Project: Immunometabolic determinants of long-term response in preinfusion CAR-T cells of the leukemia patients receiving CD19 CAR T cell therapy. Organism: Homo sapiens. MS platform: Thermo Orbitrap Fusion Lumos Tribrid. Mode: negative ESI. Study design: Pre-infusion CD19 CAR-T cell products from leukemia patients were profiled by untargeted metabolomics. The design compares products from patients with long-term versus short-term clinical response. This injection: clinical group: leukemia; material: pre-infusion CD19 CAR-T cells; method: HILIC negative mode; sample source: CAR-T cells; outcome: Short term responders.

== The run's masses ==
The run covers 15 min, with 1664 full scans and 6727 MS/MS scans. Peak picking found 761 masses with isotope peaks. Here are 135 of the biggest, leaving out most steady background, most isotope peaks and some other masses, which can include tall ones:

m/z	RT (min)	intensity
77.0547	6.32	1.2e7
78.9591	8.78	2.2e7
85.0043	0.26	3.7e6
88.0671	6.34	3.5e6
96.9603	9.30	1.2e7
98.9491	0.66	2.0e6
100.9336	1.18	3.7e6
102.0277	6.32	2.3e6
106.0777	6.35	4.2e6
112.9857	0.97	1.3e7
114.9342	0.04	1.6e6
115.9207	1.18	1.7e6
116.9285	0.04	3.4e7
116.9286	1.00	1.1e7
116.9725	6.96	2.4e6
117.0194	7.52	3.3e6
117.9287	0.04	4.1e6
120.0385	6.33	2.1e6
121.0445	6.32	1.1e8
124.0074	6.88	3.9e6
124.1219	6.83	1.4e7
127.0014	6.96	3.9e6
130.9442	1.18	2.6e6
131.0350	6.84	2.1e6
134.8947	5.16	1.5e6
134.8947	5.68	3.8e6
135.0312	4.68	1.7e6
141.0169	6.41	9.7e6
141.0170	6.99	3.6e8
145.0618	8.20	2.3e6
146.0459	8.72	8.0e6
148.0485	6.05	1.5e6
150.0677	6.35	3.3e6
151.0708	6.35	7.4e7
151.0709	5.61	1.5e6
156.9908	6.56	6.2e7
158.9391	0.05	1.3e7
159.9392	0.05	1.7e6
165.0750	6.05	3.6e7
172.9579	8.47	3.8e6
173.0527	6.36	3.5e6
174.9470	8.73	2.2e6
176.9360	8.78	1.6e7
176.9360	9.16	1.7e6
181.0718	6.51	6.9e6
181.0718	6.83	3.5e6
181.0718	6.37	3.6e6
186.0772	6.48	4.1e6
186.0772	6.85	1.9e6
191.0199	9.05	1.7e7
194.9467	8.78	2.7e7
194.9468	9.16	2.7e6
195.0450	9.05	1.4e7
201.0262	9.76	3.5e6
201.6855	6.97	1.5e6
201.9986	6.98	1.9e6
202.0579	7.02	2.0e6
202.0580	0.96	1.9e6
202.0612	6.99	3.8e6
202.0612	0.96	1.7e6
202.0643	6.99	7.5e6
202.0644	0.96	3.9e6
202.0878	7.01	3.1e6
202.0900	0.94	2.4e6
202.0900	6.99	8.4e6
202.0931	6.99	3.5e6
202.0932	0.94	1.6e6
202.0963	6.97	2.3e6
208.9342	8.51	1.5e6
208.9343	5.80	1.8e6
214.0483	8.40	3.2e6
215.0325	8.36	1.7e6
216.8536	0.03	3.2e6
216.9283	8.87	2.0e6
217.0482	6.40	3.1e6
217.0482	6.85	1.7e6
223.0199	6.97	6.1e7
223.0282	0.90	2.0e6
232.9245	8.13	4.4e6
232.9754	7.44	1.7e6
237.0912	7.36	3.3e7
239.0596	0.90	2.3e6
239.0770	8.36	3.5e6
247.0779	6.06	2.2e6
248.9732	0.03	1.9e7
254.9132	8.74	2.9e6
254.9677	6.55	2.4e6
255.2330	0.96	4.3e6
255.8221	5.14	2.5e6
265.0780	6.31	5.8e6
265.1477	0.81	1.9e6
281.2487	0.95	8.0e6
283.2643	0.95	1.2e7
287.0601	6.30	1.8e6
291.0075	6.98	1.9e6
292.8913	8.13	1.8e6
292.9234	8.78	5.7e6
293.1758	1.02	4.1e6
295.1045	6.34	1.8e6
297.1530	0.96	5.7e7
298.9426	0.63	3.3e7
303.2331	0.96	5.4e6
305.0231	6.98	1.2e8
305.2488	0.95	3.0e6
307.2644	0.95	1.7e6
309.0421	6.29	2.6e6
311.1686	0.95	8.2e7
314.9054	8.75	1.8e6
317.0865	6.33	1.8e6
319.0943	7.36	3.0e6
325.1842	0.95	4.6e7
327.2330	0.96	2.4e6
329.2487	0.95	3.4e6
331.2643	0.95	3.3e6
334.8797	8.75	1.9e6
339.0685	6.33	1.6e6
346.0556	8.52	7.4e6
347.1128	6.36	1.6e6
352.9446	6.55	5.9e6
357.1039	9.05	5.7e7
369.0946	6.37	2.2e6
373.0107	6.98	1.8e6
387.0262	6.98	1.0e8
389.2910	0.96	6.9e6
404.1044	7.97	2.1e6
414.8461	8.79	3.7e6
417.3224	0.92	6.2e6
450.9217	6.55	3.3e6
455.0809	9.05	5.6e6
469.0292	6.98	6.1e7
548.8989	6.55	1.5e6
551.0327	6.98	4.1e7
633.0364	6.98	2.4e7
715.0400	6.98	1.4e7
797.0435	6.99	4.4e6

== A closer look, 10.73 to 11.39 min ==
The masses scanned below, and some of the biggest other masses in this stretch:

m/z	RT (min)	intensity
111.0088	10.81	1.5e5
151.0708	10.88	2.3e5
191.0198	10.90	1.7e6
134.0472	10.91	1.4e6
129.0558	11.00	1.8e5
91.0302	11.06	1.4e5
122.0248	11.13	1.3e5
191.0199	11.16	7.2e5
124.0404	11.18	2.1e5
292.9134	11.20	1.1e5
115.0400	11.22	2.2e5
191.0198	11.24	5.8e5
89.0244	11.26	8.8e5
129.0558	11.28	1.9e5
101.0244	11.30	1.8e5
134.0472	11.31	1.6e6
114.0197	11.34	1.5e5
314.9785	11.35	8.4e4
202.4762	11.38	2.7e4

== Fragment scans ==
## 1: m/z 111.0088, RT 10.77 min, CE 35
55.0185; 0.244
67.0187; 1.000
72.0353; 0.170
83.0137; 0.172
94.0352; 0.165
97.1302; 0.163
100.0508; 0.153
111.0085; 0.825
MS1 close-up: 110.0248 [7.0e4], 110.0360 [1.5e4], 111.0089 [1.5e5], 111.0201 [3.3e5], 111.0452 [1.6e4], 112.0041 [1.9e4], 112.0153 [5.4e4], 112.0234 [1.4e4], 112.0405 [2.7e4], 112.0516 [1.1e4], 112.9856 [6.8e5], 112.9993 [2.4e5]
C5H3O3-; most likely C5H4O3 as [M-H]-. No structure assigned.
Peak formulas, by exact mass: 55.0185: C3H3O- (loss of C2O2) | 67.0187: C4H3O- (loss of CO2) | 83.0137: C4H3O2- (loss of CO) | 111.0085: precursor
Possible structures for C5H4O3 [M-H]- (probability): 5-hydroxyfuran-2-carbaldehyde, O=Cc1ccc(O)o1 0.05 | 5-hydroxypyran-2-one, O=c1ccc(O)co1 0.05 | 4-hydroxy-5-methylidenefuran-2-one, C=C1OC(=O)C=C1O 0.05 | 3-hydroxy-2H-pyran-2-one, O=c1occcc1O 0.05 | other 0.80

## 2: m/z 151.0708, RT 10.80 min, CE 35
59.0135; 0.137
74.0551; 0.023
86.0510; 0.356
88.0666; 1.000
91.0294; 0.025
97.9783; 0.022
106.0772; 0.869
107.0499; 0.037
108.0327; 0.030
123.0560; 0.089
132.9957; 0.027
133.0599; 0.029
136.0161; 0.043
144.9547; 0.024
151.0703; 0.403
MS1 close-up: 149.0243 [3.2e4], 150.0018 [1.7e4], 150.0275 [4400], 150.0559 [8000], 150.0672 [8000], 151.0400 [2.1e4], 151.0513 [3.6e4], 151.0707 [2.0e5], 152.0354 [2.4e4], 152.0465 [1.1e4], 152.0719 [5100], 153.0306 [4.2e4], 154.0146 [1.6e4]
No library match. No confident formula. Small ions: 59.0135 C2H3O2-.

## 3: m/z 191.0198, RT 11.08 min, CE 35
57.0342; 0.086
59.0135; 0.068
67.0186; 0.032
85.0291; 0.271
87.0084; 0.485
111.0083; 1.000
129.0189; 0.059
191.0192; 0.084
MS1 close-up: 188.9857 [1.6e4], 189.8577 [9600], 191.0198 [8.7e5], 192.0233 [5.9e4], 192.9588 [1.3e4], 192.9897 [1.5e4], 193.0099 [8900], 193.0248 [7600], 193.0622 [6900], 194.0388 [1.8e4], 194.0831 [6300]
C6H8O7, seen as [M-H]-. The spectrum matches Citric acid, O=C(O)CC(O)(CC(=O)O)C(=O)O (MSI level 2). Belongs to Organic acids and derivatives > Carboxylic acids and derivatives.
Peak formulas, by exact mass: 57.0342: C3H5O- (loss of C3H2O6) | 59.0135: C2H3O2- acetate or sugar cross-ring ion | 67.0186: C4H3O- (loss of C2H4O6) | 85.0291: C4H5O2- (loss of C2H2O5) | 87.0084: C3H3O3- (loss of C3H4O4) | 111.0083: C5H3O3- (loss of CH4O4) | 129.0189: C5H5O4- (loss of CH2O3) | 191.0192: precursor

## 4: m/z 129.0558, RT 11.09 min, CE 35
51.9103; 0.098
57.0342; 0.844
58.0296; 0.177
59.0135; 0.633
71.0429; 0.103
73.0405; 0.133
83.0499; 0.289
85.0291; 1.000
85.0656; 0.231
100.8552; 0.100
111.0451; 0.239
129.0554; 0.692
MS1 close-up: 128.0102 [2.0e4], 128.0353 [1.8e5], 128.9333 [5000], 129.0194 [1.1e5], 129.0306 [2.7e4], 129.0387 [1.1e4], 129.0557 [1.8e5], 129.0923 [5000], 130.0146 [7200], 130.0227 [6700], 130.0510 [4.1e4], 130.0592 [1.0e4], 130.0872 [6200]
The ion is C6H9O3-.
Peak formulas, by exact mass: 57.0342: C3H5O- (loss of C3H4O2) | 59.0135: C2H3O2- (loss of C4H6O) | 83.0499: C5H7O- (loss of CH2O2) | 85.0291: C4H5O2- (loss of C2H4O) | 85.0656: C5H9O- (loss of CO2) | 111.0451: C6H7O2- (loss of H2O) | 129.0554: precursor

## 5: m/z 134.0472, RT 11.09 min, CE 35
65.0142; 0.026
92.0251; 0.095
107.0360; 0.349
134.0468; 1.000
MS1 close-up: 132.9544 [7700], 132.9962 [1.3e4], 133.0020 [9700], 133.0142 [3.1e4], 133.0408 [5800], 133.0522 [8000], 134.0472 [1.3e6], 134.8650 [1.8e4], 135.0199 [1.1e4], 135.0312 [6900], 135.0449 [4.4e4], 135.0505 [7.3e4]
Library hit: Adenine; C5H5N5; [M-H]-; Nc1ncnc2[nH]cnc12. Class: Organoheterocyclic compounds / Imidazopyrimidines.
Peak formulas, by exact mass: 65.0142: C3HN2- (loss of C2H3N3) | 92.0251: C4H2N3- (loss of CH2N2) | 107.0360: C4H3N4- (loss of HCN) | 134.0468: precursor

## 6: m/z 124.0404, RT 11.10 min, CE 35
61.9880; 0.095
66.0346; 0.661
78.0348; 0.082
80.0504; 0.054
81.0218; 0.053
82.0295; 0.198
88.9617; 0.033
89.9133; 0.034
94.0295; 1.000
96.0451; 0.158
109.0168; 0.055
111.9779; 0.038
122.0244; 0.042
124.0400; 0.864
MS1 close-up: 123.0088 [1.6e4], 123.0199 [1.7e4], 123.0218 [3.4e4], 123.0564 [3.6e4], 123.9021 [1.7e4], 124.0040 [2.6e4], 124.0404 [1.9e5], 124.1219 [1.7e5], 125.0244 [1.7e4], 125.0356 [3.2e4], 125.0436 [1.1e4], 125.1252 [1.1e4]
The ion is C6H6NO2-. Likely class: Organooxygen compounds.
Peak formulas, by exact mass: 66.0346: C4H4N- (loss of C2H2O2) | 78.0348: C5H4N- (loss of CH2O2) | 80.0504: C5H6N- (loss of CO2) | 82.0295: C4H4NO- (loss of C2H2O) | 94.0295: C5H4NO- (loss of CH2O) | 96.0451: C5H6NO- (loss of CO) | 124.0400: precursor

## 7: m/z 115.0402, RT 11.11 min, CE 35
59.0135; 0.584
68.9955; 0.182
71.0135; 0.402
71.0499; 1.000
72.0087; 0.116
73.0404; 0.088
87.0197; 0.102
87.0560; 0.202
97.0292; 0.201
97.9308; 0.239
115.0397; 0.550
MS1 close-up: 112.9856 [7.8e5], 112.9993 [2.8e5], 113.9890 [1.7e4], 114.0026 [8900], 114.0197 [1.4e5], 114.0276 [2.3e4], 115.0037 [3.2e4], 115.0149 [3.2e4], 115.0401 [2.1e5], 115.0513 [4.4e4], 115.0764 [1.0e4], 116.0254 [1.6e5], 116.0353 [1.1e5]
The ion is C5H7O3-.
Peak formulas, by exact mass: 59.0135: C2H3O2- (loss of C3H4O) | 71.0135: C3H3O2- (loss of C2H4O) | 71.0499: C4H7O- (loss of CO2) | 97.0292: C5H5O2- (loss of H2O) | 115.0397: precursor

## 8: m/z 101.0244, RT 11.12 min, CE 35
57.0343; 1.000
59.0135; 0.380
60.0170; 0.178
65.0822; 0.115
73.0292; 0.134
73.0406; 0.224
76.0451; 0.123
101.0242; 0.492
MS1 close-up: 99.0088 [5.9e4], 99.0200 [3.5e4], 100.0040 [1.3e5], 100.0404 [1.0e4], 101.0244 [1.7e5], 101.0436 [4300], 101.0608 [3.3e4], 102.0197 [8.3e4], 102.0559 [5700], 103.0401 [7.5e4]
The ion is C4H5O3-.
Peak formulas, by exact mass: 57.0343: C3H5O- (loss of CO2) | 59.0135: C2H3O2- (loss of C2H2O) | 73.0292: C3H5O2- (loss of CO) | 101.0242: precursor

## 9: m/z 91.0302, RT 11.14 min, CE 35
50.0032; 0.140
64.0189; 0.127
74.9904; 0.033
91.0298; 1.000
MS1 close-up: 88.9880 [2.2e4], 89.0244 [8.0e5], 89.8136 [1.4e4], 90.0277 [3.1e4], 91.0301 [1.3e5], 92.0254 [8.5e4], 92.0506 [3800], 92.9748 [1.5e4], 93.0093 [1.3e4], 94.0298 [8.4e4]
C5H3N2-; most likely C5H4N2 as [M-H]-. No structure assigned.
Peak formulas, by exact mass: 50.0032: C3N- (loss of C2H3N) | 64.0189: C4H2N- (loss of HCN) | 91.0298: precursor
Possible structures for C5H4N2 [M-H]- (probability): Pyrrole-2-carbonitrile, N#Cc1ccc[nH]1 0.34 | 1H-pyrrole-3-carbonitrile, N#Cc1cc[nH]c1 0.06 | pent-2-enedinitrile, N#CC=CCC#N 0.03 | other 0.57

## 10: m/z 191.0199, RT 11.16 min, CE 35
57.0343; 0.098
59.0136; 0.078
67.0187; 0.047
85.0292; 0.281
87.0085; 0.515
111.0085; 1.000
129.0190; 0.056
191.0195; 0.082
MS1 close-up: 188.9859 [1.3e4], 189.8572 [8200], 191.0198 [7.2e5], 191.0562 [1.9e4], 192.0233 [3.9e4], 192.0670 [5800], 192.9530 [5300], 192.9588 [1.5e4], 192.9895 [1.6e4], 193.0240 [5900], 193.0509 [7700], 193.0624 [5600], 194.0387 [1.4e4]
C6H8O7, seen as [M-H]-. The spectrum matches Citric acid, O=C(O)CC(O)(CC(=O)O)C(=O)O (MSI level 2). Belongs to Organic acids and derivatives > Carboxylic acids and derivatives.
Peak formulas, by exact mass: 57.0343: C3H5O- (loss of C3H2O6) | 59.0136: C2H3O2- acetate or sugar cross-ring ion | 67.0187: C4H3O- (loss of C2H4O6) | 85.0292: C4H5O2- (loss of C2H2O5) | 87.0085: C3H3O3- (loss of C3H4O4) | 111.0085: C5H3O3- (loss of CH4O4) | 129.0190: C5H5O4- (loss of CH2O3) | 191.0195: precursor

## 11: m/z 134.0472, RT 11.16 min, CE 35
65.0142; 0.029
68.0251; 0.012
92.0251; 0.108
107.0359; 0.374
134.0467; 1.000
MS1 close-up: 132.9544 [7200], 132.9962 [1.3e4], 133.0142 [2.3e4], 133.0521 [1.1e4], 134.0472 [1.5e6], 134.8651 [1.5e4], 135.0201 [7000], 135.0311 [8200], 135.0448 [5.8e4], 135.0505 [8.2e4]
C5H5N5, seen as [M-H]-; assigned to Adenine, Nc1nc[nH]c2ncnc1-2.
Peak formulas, by exact mass: 65.0142: C3HN2- (loss of C2H3N3) | 92.0251: C4H2N3- (loss of CH2N2) | 107.0359: C4H3N4- (loss of HCN) | 134.0467: precursor
Possible structures for C5H5N5 [M-H]- (probability): Adenine, Nc1nc[nH]c2ncnc1-2 0.95 | other 0.05

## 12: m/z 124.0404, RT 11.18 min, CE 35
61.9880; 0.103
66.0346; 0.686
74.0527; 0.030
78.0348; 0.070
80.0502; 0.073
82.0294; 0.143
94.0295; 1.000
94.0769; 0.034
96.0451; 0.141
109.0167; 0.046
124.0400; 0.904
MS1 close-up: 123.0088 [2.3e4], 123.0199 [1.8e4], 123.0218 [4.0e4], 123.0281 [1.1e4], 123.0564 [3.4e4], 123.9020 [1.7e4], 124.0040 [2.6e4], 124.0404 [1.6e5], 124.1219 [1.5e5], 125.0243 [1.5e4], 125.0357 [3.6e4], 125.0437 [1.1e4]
The ion is C6H6NO2-. Likely class: Organooxygen compounds.
Peak formulas, by exact mass: 66.0346: C4H4N- (loss of C2H2O2) | 78.0348: C5H4N- (loss of CH2O2) | 80.0502: C5H6N- (loss of CO2) | 82.0294: C4H4NO- (loss of C2H2O) | 94.0295: C5H4NO- (loss of CH2O) | 96.0451: C5H6NO- (loss of CO) | 124.0400: precursor

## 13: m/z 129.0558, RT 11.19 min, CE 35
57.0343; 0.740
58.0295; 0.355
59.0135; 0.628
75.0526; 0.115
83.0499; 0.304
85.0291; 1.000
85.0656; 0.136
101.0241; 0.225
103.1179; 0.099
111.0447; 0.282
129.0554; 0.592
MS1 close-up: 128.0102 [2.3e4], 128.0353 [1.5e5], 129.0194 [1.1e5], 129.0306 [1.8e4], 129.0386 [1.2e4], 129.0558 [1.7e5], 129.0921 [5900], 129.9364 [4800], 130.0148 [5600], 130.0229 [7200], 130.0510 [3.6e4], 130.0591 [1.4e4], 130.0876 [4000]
The ion is C6H9O3-.
Peak formulas, by exact mass: 57.0343: C3H5O- (loss of C3H4O2) | 59.0135: C2H3O2- (loss of C4H6O) | 83.0499: C5H7O- (loss of CH2O2) | 85.0291: C4H5O2- (loss of C2H4O) | 85.0656: C5H9O- (loss of CO2) | 101.0241: C4H5O3- (loss of C2H4) | 111.0447: C6H7O2- (loss of H2O) | 129.0554: precursor

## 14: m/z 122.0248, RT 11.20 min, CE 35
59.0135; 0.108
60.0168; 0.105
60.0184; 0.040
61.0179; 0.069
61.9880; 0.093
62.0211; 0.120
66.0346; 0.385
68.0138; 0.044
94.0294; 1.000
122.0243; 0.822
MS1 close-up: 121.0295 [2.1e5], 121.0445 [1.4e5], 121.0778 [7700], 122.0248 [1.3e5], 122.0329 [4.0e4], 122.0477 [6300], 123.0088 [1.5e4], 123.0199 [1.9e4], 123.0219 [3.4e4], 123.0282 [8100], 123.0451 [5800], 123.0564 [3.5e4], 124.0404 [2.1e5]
C6H4NO2-; most likely C6H5NO2 as [M-H]-. No structure assigned.
Peak formulas, by exact mass: 66.0346: C4H4N- (loss of C2O2) | 68.0138: C3H2NO- (loss of C3H2O) | 94.0294: C5H4NO- (loss of CO) | 122.0243: precursor
Possible structures for C6H5NO2 [M-H]- (probability): 1H-pyrrole-2,5-dicarbaldehyde, O=Cc1ccc(C=O)[nH]1 0.10 | 1H-pyrrole-2,4-dicarbaldehyde, O=Cc1c[nH]c(C=O)c1 0.10 | 1H-pyrrole-2,3-dicarbaldehyde, O=Cc1cc[nH]c1C=O 0.04 | other 0.76

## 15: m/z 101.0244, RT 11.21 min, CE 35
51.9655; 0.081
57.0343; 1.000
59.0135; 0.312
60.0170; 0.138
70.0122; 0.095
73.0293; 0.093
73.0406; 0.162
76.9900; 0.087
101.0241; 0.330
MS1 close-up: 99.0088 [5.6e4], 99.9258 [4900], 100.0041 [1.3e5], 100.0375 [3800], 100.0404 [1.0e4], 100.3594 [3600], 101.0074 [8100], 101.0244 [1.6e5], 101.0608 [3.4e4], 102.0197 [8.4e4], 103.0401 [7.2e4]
The ion is C4H5O3-.
Peak formulas, by exact mass: 57.0343: C3H5O- (loss of CO2) | 59.0135: C2H3O2- (loss of C2H2O) | 73.0293: C3H5O2- (loss of CO) | 101.0241: precursor

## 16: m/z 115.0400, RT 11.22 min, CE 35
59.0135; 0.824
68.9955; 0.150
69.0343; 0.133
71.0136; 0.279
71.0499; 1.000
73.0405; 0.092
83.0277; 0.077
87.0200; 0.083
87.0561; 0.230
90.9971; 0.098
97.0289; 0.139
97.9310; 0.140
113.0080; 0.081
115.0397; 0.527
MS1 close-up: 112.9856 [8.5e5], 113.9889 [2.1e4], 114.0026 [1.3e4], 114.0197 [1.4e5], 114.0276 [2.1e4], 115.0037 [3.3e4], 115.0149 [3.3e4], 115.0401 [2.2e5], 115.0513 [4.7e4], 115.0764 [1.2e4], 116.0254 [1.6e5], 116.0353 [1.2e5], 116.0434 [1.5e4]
The ion is C5H7O3-.
Peak formulas, by exact mass: 59.0135: C2H3O2- (loss of C3H4O) | 69.0343: C4H5O- (loss of CH2O2) | 71.0136: C3H3O2- (loss of C2H4O) | 71.0499: C4H7O- (loss of CO2) | 97.0289: C5H5O2- (loss of H2O) | 115.0397: precursor

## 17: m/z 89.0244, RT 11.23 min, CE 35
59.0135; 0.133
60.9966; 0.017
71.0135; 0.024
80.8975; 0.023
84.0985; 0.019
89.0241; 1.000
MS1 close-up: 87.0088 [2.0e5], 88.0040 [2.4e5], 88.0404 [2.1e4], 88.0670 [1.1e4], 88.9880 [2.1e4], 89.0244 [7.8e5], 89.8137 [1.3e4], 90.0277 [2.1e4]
C3H5O3-; most likely C3H6O3 as [M-H]-. No structure assigned.
Peak formulas, by exact mass: 59.0135: C2H3O2- (loss of CH2O) | 71.0135: C3H3O2- (loss of H2O) | 89.0241: precursor
Possible structures for C3H6O3 [M-H]- (probability): Glyceraldehyde, O=CC(O)CO 0.16 | 3-hydroxypropionic acid, O=C(O)CCO 0.07 | oxetane-3,3-diol, OC1(O)COC1 0.04 | other 0.73

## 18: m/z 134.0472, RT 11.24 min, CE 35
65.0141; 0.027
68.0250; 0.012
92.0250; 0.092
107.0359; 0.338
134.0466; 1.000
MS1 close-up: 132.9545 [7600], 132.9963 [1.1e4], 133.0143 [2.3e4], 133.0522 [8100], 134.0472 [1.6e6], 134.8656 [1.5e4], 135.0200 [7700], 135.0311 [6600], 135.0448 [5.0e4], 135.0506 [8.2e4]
C5H5N5, seen as [M-H]-; assigned to Adenine, Nc1nc[nH]c2ncnc1-2.
Peak formulas, by exact mass: 65.0141: C3HN2- (loss of C2H3N3) | 92.0250: C4H2N3- (loss of CH2N2) | 107.0359: C4H3N4- (loss of HCN) | 134.0466: precursor
Possible structures for C5H5N5 [M-H]- (probability): Adenine, Nc1nc[nH]c2ncnc1-2 0.95 | other 0.05

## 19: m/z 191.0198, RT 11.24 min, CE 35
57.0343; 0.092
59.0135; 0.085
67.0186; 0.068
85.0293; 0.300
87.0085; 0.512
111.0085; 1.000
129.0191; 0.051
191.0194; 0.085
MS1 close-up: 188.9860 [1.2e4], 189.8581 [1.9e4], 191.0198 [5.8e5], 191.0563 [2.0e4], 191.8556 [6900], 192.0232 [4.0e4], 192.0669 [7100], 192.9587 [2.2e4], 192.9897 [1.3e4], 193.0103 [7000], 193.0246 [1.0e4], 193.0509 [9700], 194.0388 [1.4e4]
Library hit: Citric acid; C6H8O7; [M-H]-; O=C(O)CC(O)(CC(=O)O)C(=O)O. (Organic acids and derivatives > Carboxylic acids and derivatives).
Peak formulas, by exact mass: 57.0343: C3H5O- (loss of C3H2O6) | 59.0135: C2H3O2- acetate or sugar cross-ring ion | 67.0186: C4H3O- (loss of C2H4O6) | 85.0293: C4H5O2- (loss of C2H2O5) | 87.0085: C3H3O3- (loss of C3H4O4) | 111.0085: C5H3O3- (loss of CH4O4) | 129.0191: C5H5O4- (loss of CH2O3) | 191.0194: precursor

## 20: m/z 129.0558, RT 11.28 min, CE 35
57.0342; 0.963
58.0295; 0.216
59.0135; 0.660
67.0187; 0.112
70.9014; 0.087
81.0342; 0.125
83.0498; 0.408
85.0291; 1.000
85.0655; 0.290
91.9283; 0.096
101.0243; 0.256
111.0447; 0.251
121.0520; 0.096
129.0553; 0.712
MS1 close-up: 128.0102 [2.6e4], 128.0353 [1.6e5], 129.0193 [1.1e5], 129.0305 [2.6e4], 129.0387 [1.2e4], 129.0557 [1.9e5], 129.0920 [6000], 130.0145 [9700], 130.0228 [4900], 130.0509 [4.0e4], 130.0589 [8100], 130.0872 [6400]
The ion is C6H9O3-.
Peak formulas, by exact mass: 57.0342: C3H5O- (loss of C3H4O2) | 59.0135: C2H3O2- (loss of C4H6O) | 67.0187: C4H3O- (loss of C2H6O2) | 81.0342: C5H5O- (loss of CH4O2) | 83.0498: C5H7O- (loss of CH2O2) | 85.0291: C4H5O2- (loss of C2H4O) | 85.0655: C5H9O- (loss of CO2) | 101.0243: C4H5O3- (loss of C2H4) | 111.0447: C6H7O2- (loss of H2O) | 129.0553: precursor

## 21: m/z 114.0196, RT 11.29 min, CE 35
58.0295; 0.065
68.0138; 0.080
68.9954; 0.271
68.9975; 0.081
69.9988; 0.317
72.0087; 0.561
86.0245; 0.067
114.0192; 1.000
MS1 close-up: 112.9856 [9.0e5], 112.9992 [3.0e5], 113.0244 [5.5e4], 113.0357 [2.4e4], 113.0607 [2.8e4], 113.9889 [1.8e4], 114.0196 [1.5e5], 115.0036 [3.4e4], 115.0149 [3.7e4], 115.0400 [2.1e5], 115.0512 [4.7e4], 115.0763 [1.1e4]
The ion is C4H4NO3-.
Peak formulas, by exact mass: 58.0295: C2H4NO- (loss of C2O2) | 68.0138: C3H2NO- (loss of CH2O2) | 68.9975: C3HO2- (loss of CH3NO) | 72.0087: C2H2NO2- (loss of C2H2O) | 86.0245: C3H4NO2- (loss of CO) | 114.0192: precursor

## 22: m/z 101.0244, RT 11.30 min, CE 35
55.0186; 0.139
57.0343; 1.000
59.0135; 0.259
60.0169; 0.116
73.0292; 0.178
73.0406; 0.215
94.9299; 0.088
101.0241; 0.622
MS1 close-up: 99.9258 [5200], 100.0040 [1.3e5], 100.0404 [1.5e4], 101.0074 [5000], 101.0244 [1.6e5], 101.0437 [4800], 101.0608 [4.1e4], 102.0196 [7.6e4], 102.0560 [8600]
The ion is C4H5O3-.
Peak formulas, by exact mass: 55.0186: C3H3O- (loss of CH2O2) | 57.0343: C3H5O- (loss of CO2) | 59.0135: C2H3O2- (loss of C2H2O) | 73.0292: C3H5O2- (loss of CO) | 101.0241: precursor

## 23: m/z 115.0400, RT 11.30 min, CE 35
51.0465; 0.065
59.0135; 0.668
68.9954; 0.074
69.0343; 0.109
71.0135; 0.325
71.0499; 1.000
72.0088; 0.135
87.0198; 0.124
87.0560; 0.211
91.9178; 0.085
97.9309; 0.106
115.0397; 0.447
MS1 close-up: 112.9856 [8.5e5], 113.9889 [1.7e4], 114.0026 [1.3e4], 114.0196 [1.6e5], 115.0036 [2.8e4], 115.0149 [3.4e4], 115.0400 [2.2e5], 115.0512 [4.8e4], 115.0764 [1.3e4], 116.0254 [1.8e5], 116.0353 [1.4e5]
The ion is C5H7O3-.
Peak formulas, by exact mass: 59.0135: C2H3O2- (loss of C3H4O) | 69.0343: C4H5O- (loss of CH2O2) | 71.0135: C3H3O2- (loss of C2H4O) | 71.0499: C4H7O- (loss of CO2) | 115.0397: precursor

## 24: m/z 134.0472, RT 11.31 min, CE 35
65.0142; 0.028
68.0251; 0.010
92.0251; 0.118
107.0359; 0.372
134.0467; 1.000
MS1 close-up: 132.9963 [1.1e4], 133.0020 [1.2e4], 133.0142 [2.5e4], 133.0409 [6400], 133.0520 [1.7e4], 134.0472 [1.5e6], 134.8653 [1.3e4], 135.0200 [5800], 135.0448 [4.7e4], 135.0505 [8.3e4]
C5H5N5, seen as [M-H]-; assigned to Adenine, Nc1nc[nH]c2ncnc1-2.
Peak formulas, by exact mass: 65.0142: C3HN2- (loss of C2H3N3) | 92.0251: C4H2N3- (loss of CH2N2) | 107.0359: C4H3N4- (loss of HCN) | 134.0467: precursor
Possible structures for C5H5N5 [M-H]- (probability): Adenine, Nc1nc[nH]c2ncnc1-2 0.95 | other 0.05

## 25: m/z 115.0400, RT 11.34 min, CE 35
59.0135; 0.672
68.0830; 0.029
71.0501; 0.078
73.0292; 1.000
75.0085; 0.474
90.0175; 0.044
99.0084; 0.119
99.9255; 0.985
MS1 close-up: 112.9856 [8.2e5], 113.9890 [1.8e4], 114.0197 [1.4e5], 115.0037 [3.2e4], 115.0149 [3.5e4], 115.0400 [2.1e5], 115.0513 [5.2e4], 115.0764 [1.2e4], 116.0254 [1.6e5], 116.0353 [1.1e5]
The ion is C5H7O3-.
Peak formulas, by exact mass: 59.0135: C2H3O2- (loss of C3H4O) | 71.0501: C4H7O- (loss of CO2) | 73.0292: C3H5O2- (loss of C2H2O) | 75.0085: C2H3O3- (loss of C3H4) | 99.0084: C4H3O3- (loss of CH4)

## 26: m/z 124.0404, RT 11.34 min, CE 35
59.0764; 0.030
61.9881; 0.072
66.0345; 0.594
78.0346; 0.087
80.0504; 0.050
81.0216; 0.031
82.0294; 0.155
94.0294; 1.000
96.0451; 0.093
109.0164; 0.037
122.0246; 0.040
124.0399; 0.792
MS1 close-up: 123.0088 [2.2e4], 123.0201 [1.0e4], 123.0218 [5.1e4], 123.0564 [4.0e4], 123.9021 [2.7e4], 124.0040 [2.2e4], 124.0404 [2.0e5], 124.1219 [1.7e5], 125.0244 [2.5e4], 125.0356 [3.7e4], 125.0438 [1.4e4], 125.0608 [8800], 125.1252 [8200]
The ion is C6H6NO2-. Likely class: Organooxygen compounds.
Peak formulas, by exact mass: 66.0345: C4H4N- (loss of C2H2O2) | 78.0346: C5H4N- (loss of CH2O2) | 80.0504: C5H6N- (loss of CO2) | 82.0294: C4H4NO- (loss of C2H2O) | 94.0294: C5H4NO- (loss of CH2O) | 96.0451: C5H6NO- (loss of CO) | 124.0399: precursor

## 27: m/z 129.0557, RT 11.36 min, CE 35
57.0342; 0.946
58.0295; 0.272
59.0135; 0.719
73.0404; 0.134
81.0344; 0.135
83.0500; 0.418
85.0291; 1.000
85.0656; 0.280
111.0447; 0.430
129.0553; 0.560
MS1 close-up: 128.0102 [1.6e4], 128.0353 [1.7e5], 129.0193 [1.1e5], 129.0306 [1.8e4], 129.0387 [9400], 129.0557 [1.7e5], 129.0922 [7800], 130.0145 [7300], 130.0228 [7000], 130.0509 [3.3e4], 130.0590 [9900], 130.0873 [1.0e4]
The ion is C6H9O3-.
Peak formulas, by exact mass: 57.0342: C3H5O- (loss of C3H4O2) | 59.0135: C2H3O2- (loss of C4H6O) | 81.0344: C5H5O- (loss of CH4O2) | 83.0500: C5H7O- (loss of CH2O2) | 85.0291: C4H5O2- (loss of C2H4O) | 85.0656: C5H9O- (loss of CO2) | 111.0447: C6H7O2- (loss of H2O) | 129.0553: precursor

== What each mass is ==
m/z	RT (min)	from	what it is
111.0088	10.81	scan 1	probably C5H4O3 [M-H]-
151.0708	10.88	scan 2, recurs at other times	unassigned (perhaps background, or a peak's tail)
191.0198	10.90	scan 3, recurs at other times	putatively Citric acid, C6H8O7 [M-H]- (perhaps background, or a peak's tail)
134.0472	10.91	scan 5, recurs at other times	putatively Adenine, C5H5N5 [M-H]- (perhaps background, or a peak's tail)
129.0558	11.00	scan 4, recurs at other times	C6H9O3- (perhaps background, or a peak's tail)
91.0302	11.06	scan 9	probably C5H4N2 [M-H]-
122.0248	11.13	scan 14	probably C6H5NO2 [M-H]-
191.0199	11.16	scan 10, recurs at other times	putatively Citric acid, C6H8O7 [M-H]- (perhaps background, or a peak's tail)
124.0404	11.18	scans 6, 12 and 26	C6H6NO2-
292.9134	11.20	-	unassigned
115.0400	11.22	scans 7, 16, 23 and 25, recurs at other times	C5H7O3- (perhaps background, or a peak's tail)
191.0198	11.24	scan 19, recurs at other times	putatively Citric acid, C6H8O7 [M-H]- (perhaps background, or a peak's tail)
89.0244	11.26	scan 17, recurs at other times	probably C3H6O3 [M-H]- (perhaps background, or a peak's tail)
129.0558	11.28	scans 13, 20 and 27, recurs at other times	C6H9O3- (perhaps background, or a peak's tail)
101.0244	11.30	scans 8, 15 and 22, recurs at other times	C4H5O3- (perhaps background, or a peak's tail)
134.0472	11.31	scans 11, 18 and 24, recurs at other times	Adenine, C5H5N5 [M-H]- (perhaps background, or a peak's tail)
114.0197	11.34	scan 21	C4H4NO3-
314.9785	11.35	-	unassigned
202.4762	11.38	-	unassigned